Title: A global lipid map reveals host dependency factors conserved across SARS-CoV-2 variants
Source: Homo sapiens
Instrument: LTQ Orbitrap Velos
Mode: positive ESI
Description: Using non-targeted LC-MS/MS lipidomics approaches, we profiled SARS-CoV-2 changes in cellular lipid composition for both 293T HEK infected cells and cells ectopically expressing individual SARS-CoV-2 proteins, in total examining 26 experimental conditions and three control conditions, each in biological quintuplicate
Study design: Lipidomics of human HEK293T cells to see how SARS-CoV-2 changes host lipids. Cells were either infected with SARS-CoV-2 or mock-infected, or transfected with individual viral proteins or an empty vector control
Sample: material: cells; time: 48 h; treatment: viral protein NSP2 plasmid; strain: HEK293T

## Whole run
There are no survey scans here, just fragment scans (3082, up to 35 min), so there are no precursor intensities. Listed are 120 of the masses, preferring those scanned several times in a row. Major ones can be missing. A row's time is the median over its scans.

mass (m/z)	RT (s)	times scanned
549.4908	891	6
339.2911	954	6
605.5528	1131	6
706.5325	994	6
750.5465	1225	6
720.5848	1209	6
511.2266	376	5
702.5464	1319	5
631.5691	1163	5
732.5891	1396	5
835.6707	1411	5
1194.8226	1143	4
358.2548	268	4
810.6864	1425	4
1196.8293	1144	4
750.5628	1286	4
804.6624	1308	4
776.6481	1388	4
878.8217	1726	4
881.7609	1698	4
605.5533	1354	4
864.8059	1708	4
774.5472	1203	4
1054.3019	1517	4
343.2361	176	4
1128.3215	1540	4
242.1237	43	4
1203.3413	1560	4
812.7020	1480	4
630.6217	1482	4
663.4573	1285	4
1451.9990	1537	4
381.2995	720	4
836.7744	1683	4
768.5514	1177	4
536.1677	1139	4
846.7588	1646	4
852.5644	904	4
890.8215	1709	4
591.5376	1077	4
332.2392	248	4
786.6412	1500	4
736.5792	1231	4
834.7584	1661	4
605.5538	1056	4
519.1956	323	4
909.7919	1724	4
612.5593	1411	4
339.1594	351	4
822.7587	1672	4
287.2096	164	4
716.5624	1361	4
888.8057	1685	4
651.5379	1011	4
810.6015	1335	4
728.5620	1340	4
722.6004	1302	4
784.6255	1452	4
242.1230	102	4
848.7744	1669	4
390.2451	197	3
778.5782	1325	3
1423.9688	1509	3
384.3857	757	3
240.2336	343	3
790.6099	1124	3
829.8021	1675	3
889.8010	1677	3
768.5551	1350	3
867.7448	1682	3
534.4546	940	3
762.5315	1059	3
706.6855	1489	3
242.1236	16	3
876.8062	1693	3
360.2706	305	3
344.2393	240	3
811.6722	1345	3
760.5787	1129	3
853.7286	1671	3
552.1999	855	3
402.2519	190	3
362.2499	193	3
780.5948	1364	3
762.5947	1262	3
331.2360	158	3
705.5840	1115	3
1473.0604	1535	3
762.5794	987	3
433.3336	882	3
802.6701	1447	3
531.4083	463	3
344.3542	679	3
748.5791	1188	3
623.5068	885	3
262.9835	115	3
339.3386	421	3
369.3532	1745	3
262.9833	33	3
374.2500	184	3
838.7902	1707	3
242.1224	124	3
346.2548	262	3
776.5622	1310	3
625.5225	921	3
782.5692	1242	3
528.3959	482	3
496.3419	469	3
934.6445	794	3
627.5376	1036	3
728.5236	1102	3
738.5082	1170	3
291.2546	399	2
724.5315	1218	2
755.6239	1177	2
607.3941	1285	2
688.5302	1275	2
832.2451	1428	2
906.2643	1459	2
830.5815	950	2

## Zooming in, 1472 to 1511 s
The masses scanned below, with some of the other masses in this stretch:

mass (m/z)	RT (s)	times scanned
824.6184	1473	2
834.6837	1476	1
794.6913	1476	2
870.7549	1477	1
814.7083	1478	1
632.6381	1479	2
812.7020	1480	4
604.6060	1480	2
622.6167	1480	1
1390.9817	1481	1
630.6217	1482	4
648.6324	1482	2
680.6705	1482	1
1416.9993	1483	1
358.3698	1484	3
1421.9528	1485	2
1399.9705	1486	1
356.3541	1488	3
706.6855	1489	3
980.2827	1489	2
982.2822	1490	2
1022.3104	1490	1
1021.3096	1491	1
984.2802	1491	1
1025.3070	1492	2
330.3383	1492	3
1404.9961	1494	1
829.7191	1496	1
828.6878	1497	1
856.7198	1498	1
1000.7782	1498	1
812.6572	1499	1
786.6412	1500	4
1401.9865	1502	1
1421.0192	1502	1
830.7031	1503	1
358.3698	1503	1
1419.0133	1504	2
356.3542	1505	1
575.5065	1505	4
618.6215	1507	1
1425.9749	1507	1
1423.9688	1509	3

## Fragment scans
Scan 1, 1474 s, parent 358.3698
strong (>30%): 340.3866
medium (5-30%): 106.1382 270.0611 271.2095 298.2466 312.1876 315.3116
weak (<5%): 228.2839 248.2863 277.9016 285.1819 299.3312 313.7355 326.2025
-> Ion formula C22H48NO2+; adduct and structure open. Some main peaks are unassigned, so the spectrum may be mixed.

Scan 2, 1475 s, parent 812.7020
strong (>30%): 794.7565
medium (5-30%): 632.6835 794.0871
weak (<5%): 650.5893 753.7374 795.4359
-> Tentative composition C48H94NO8+. This scan alone may not settle the call. Some main peaks are unassigned, so the spectrum may be mixed.

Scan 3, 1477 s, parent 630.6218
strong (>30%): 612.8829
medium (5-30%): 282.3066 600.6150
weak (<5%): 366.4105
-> Ion formula C42H80NO2+; adduct and structure open. This scan alone may not settle the call. Some main peaks are unassigned, so the spectrum may be mixed.

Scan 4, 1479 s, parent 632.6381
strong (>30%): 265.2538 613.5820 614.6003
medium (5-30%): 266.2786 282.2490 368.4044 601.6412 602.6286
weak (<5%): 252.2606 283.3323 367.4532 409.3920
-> Ion formula C42H82NO2+; adduct and structure open. This scan alone may not settle the call.

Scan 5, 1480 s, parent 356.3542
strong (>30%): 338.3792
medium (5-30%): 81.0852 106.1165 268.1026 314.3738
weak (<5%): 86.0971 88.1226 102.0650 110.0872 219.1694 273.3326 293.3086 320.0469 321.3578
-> Tentative composition C22H46NO2+. Some main peaks are unassigned, so the spectrum may be mixed.

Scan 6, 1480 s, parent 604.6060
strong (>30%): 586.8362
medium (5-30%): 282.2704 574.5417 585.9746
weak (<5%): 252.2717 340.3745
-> Ion formula C40H78NO2+; adduct and structure open. This scan alone may not settle the call. Some main peaks are unassigned, so the spectrum may be mixed.

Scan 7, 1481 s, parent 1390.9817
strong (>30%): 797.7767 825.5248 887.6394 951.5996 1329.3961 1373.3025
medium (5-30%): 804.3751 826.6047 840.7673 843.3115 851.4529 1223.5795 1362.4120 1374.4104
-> Tentative composition C75H142NO17P2+. This scan alone may not settle the call.

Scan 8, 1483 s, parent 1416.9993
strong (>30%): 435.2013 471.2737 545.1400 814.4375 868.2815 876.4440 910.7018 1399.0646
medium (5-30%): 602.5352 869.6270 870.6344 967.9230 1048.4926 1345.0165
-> Tentative composition C77H144NO17P2+. This scan alone may not settle the call.

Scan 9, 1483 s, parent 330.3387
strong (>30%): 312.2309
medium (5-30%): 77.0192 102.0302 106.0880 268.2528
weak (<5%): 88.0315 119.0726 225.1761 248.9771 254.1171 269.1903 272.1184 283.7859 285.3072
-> Tentative composition C20H44NO2+. This scan alone may not settle the call. Some main peaks are unassigned, so the spectrum may be mixed.

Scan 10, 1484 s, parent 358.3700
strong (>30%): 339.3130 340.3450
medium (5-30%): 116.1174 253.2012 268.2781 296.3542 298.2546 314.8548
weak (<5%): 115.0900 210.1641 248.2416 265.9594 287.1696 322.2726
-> Tentative composition C22H48NO2+.

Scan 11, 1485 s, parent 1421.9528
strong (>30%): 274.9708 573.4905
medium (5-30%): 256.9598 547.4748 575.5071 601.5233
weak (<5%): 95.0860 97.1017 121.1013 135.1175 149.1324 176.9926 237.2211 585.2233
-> A weak lead: CL 68:5, C77H140O17P2, [M+Na]+. This ion alone may not settle the call. (p = 0.53).
Fragment ions: 274.9708 C3H10NaO9P2+; 256.9598 C3H8NaO8P2+; 237.2211 C14H30NaO+; 176.9926 C3H7NaO5P+

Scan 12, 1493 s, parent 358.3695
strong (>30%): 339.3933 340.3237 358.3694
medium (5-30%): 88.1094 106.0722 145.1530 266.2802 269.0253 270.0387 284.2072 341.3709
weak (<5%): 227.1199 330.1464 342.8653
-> Tentative composition C22H48NO2+.

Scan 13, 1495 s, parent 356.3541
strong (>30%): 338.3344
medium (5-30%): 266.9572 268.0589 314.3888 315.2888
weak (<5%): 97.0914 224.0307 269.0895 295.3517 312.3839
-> Ion formula C22H46NO2+; adduct and structure open. Some main peaks are unassigned, so the spectrum may be mixed.

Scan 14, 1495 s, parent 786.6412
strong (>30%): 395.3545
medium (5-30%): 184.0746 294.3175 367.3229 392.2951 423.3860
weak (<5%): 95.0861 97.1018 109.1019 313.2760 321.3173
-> A weak lead: PE O-40:2, C45H88NO7P, [M+H]+. (p = 0.55).
Fragment ions: 423.3860 C27H51O3+; 395.3545 C25H47O3+; 392.2951 C20H43NO4P+; 367.3229 C23H43O3+; 321.3173 C22H41O+; 313.2760 C19H37O3+; 294.3175 C20H40N+; 184.0746 C5H15NO4P+

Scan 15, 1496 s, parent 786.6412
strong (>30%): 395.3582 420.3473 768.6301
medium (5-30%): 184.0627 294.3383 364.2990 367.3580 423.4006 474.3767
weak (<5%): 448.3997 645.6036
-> Ion formula C45H89NO7P+; adduct and structure open. (p = 0.92). Class: Glycerophospholipids. This scan alone may not settle the call.
Fragment ions: 768.6301 C45H87NO6P+ loss of H2O; 423.4006 C31H51+; 395.3582 C28H45N+•; 367.3580 C24H47O2+; 364.2990 C19H43NO3P+

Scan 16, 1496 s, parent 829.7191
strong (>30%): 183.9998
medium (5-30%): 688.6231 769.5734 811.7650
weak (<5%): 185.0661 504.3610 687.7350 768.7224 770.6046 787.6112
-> Tentative composition C48H98N2O6P+. This scan alone may not settle the call.

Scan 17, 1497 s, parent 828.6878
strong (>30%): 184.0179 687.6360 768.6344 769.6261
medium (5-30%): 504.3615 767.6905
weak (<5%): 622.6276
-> Tentative composition C48H95NO7P+. This scan alone may not settle the call.

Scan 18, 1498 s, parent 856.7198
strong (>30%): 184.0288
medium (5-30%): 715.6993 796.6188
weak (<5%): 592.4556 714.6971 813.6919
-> Ion C50H99NO7P+, likely [M+H-H2O]+ of C50H100NO8P; structure open. (p = 0.74).
Fragment ions: 715.6993 C48H91O3+; 184.0288 C8H9O3P+•

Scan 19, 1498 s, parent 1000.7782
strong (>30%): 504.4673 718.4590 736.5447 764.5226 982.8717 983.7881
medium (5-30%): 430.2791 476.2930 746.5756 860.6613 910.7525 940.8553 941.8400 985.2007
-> Tentative composition C60H107NO8P+. This scan alone may not settle the call.

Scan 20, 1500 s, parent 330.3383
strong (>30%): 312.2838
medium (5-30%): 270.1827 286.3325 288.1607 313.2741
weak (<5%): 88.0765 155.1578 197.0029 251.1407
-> Tentative composition C20H44NO2+. Some main peaks are unassigned, so the spectrum may be mixed.

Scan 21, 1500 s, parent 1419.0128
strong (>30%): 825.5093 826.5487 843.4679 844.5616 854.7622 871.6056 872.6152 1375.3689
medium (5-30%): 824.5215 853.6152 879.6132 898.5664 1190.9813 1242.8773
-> Tentative composition C77H146NO17P2+. Some main peaks are unassigned, so the spectrum may be mixed.

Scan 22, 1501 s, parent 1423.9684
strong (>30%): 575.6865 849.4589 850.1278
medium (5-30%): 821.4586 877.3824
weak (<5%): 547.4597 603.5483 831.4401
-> Tentative composition C77H142NaO17P2+. This scan alone may not settle the call. Some main peaks are unassigned, so the spectrum may be mixed.

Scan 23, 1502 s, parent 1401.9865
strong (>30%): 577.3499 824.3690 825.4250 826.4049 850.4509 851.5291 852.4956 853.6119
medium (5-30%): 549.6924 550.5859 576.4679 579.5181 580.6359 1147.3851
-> Tentative composition C77H143O17P2+. This ion alone may not settle the call. Some main peaks are unassigned, so the spectrum may be mixed.

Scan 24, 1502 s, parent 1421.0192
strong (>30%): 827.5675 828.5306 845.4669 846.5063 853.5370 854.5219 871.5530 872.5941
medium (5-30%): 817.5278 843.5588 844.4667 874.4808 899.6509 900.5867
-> Tentative composition C77H146NO17P2+. The selected precursor is its M+2 isotope peak.

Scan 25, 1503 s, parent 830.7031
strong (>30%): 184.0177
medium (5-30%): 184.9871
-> Tentative composition C48H97NO7P+. (p = 0.83). Class: Glycerophospholipids.
Fragment ions: 184.0177 C7H7NO3P+

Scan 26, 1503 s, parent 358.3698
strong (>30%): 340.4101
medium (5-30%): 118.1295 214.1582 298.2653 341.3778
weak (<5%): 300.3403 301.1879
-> Tentative composition C22H48NO2+.

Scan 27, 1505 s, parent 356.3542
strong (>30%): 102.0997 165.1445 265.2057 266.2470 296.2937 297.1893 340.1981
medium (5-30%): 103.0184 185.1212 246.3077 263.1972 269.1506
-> Tentative composition C22H46NO2+. Some main peaks are unassigned, so the spectrum may be mixed.

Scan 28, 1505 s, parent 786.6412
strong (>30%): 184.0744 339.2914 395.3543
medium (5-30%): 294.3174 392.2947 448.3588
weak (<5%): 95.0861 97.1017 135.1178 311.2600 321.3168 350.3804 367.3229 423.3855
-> A weak lead: PE O-40:2, C45H88NO7P, [M+H]+. (p = 0.62).
Fragment ions: 448.3588 C24H51NO4P+; 395.3543 C25H47O3+; 392.2947 C20H43NO4P+; 367.3229 C23H43O3+; 339.2914 C21H39O3+; 294.3174 C20H40N+; 184.0744 C5H15NO4P+

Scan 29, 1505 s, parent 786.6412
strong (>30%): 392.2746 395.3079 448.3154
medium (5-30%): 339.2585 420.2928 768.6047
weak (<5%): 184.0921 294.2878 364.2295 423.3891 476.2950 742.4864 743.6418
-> Tentative composition C45H89NO7P+. (p = 0.51).
Fragment ions: 768.6047 C45H85O7P+•; 339.2585 C23H33NO+•

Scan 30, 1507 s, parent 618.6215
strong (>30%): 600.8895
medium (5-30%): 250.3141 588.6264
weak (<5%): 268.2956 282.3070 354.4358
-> Tentative composition C41H80NO2+. This scan alone may not settle the call. Some main peaks are unassigned, so the spectrum may be mixed.

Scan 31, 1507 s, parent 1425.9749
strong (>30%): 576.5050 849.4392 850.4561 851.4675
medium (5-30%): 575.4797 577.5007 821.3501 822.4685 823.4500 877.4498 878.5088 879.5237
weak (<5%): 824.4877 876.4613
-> Tentative composition C77H142NaO17P2+. The selected precursor is its M+2 isotope peak.

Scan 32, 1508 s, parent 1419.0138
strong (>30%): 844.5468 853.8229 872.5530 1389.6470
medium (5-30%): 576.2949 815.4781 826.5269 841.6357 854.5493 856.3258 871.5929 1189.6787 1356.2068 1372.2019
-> Tentative composition C77H146NO17P2+. This scan alone may not settle the call. Some main peaks are unassigned, so the spectrum may be mixed.

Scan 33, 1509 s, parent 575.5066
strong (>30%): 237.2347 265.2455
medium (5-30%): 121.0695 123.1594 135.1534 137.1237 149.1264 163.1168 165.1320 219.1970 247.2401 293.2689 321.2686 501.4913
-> Tentative composition C37H67O4+. This scan alone may not settle the call. Some main peaks are unassigned, so the spectrum may be mixed.

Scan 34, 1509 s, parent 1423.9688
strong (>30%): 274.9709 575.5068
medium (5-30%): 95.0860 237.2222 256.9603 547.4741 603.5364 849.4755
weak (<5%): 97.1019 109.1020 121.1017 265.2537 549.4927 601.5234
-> A weak lead: CL 68:4, C77H142O17P2, [M+Na]+. (p = 0.53).
Fragment ions: 274.9709 C3H10NaO9P2+; 265.2537 C18H33O+; 256.9603 C3H8NaO8P2+; 237.2222 C16H29O+; 121.1017 C9H13+; 95.0860 C7H11+

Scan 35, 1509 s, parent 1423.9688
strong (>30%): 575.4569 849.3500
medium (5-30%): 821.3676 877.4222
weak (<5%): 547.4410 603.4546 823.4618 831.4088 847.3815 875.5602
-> Tentative composition C77H142NaO17P2+. This scan alone may not settle the call. Some main peaks are unassigned, so the spectrum may be mixed.

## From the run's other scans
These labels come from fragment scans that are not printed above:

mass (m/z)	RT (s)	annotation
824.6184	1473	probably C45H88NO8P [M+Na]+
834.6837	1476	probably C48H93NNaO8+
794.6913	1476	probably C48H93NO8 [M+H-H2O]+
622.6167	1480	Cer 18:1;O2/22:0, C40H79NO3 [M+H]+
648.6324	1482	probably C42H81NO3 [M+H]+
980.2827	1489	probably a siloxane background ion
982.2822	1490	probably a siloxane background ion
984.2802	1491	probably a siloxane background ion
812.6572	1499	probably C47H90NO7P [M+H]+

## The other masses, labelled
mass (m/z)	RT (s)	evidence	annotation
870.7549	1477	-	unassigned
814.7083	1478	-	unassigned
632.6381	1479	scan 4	probably C42H82NO2+
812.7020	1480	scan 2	tentatively C48H94NO8+ (the spectrum may be mixed)
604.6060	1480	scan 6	probably C40H78NO2+ (the spectrum may be mixed)
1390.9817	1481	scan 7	tentatively C75H142NO17P2+
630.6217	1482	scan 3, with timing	probably [M+H-H2O]+ of the molecule that gives 648.6324 (C42H81NO3)
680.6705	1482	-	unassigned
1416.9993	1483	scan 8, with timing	probably [M+NH4]+ of the molecule that gives 1421.9528 (tentatively CL 68:5)
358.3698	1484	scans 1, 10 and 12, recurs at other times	probably C22H48NO2+ (the spectrum may be mixed) (perhaps background, or a peak's tail)
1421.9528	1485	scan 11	tentatively CL 68:5, C77H140O17P2 [M+Na]+
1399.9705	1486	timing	probably [M+H]+ of the molecule that gives 1421.9528 (tentatively CL 68:5)
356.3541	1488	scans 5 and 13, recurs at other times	tentatively C22H46NO2+ (the spectrum may be mixed) (perhaps background, or a peak's tail)
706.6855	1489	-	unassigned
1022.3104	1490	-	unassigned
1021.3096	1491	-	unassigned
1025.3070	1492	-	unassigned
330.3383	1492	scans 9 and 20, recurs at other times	tentatively C20H44NO2+ (the spectrum may be mixed) (perhaps background, or a peak's tail)
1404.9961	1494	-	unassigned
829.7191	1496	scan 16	tentatively C48H98N2O6P+
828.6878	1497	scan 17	tentatively C48H95NO7P+
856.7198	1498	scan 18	probably C50H100NO8P [M+H-H2O]+
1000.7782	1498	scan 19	tentatively C60H107NO8P+
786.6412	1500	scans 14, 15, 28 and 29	tentatively PE O-40:2, C45H88NO7P [M+H]+
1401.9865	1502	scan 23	tentatively C77H143O17P2+ (the spectrum may be mixed)
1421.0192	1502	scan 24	perhaps an isotope peak of C77H146NO17P2+
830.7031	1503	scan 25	tentatively C48H97NO7P+
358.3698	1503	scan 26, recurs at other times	tentatively C22H48NO2+ (perhaps background, or a peak's tail)
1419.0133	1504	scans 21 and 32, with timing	probably [M+NH4]+ of the molecule that gives 1423.9688 (tentatively CL 68:4)
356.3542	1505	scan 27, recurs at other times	tentatively C22H46NO2+ (the spectrum may be mixed) (perhaps background, or a peak's tail)
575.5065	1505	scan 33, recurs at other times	tentatively C37H67O4+ (the spectrum may be mixed) (perhaps background, or a peak's tail)
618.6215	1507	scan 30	tentatively C41H80NO2+ (the spectrum may be mixed)
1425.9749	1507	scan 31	perhaps an isotope peak of C77H142NaO17P2+
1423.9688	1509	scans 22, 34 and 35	tentatively CL 68:4, C77H142O17P2 [M+Na]+

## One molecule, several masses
- At 1482 s, 2 masses probably come from one molecule, C42H81NO3: 648.6324 [M+H]+ and 630.6217 [M+H-H2O]+.
- At 1485 s, 3 masses probably come from one molecule, tentatively CL 68:5 (C77H140O17P2): 1421.9528 [M+Na]+, 1399.9705 [M+H]+ and 1416.9993 [M+NH4]+.
- At 1509 s, 2 masses probably come from one molecule, tentatively CL 68:4 (C77H142O17P2): 1423.9688 [M+Na]+ and 1419.0133 [M+NH4]+.